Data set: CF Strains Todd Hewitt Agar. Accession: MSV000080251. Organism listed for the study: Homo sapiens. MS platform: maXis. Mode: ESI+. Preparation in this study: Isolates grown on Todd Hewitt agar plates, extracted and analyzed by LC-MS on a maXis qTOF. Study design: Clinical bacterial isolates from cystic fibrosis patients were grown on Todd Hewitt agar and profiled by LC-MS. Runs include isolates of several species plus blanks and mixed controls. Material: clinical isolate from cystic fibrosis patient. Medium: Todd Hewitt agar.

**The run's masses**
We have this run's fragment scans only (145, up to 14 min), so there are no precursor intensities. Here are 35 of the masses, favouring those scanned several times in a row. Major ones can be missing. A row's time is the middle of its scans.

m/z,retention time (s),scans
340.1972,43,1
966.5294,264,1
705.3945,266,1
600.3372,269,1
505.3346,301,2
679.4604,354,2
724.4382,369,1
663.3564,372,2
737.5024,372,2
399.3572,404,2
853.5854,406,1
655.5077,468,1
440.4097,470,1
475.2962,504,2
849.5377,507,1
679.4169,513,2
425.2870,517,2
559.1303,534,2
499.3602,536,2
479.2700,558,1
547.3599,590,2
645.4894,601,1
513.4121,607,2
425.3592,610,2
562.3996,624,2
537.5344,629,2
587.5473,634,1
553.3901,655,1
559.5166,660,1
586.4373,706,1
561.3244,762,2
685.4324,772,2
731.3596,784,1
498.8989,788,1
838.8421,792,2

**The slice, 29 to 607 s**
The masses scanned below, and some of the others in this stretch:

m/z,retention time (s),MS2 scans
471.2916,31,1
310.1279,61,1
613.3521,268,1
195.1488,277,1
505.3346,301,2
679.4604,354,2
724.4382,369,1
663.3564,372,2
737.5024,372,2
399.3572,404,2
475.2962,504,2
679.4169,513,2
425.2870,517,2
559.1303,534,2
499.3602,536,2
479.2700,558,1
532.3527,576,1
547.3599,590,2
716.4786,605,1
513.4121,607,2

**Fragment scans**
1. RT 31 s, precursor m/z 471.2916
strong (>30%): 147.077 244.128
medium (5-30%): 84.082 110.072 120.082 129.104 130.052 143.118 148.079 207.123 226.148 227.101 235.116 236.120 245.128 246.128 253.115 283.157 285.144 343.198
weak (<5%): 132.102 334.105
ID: Ion C21H39N6O6+, likely [M+H]+ of C21H38N6O6; structure open. Confidence 0.92.
Assigned peaks:
285.144 C13H21N2O5+
253.115 C7H17N4O6+
246.128 C18H16N+
245.128 C14H17N2O2+
244.128 C10H18N3O4+
227.101 C10H15N2O4+
147.077 C5H11N2O3+
143.118 C7H15N2O+
132.102 C6H14NO2+
110.072 C5H8N3+
Chance of each structure for C21H38N6O6 [M+H]+:
CC(C)C(NC(=O)C(N)CCCCN)C(=O)N1CCCC1C(=O)NC(CCC(N)=O)C(=O)O (in silico) (0.17)
something else (0.83)

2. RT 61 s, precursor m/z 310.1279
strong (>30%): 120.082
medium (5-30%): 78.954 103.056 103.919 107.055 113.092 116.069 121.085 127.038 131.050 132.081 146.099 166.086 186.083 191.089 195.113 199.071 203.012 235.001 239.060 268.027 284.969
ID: Best ion formula, uncertain: C15H20NO6+. Confidence 0.84.
Assigned peaks:
191.089 C8H15O5+
166.086 C9H12NO2+
132.081 C9H10N+
131.050 C9H7O+
127.038 C6H7O3+
120.082 C8H10N+
116.069 C5H10NO2+

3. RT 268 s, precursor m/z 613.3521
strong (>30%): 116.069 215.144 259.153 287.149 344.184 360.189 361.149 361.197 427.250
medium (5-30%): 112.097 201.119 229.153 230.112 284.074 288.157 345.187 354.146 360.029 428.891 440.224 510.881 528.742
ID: Small ions: 116.069 C5H10NO2+.

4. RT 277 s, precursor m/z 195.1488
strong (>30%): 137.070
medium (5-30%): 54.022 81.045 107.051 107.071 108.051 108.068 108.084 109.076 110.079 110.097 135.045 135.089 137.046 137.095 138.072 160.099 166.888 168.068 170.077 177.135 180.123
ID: The ion is C11H19N2O+. Confidence 0.95.
Assigned peaks:
137.095 C9H13O+ loss of C2H6N2
137.070 C7H9N2O+ loss of C4H10
110.097 C7H12N+ loss of C4H7NO
109.076 C6H9N2+ loss of C5H10O
81.045 C4H5N2+

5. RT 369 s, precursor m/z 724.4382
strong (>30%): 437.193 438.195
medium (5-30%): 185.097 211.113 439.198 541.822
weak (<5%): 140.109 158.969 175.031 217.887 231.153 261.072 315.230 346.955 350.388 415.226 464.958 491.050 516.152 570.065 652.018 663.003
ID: Candidate ion formulas, none certain: C35H67NO12P+ 0.17.

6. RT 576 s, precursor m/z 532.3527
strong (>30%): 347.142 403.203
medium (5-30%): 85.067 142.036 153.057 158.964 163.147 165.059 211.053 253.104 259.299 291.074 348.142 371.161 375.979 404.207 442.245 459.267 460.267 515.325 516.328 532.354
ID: Best ion formula, uncertain: C31H51NO4P+. This ion alone may not settle the call. Confidence 0.62.
Assigned peaks:
532.354 C31H51NO4P+ precursor
515.325 C31H48O4P+ loss of NH3
459.267 C27H40O4P+ loss of C4H11N
403.203 C23H32O4P+
347.142 C19H24O4P+
163.147 C12H19+

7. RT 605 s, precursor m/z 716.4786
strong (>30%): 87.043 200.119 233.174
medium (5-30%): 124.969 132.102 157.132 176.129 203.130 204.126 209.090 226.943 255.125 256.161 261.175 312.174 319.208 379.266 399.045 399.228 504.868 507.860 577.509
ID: Small ions: 87.043 C4H7O2+.

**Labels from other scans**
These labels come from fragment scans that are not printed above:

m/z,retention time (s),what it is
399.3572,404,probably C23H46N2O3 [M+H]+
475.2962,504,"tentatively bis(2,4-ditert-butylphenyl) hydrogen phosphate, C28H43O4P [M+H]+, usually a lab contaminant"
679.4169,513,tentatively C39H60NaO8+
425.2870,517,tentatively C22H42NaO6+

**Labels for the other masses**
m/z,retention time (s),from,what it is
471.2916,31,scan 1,probably C21H38N6O6 [M+H]+
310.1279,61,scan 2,tentatively C15H20NO6+
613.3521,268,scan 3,not assigned
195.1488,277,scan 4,C11H19N2O+
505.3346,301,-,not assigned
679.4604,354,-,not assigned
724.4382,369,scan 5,not assigned
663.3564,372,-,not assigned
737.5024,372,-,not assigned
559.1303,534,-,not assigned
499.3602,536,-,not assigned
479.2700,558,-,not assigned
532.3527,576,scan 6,tentatively C31H51NO4P+
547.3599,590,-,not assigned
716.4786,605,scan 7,not assigned
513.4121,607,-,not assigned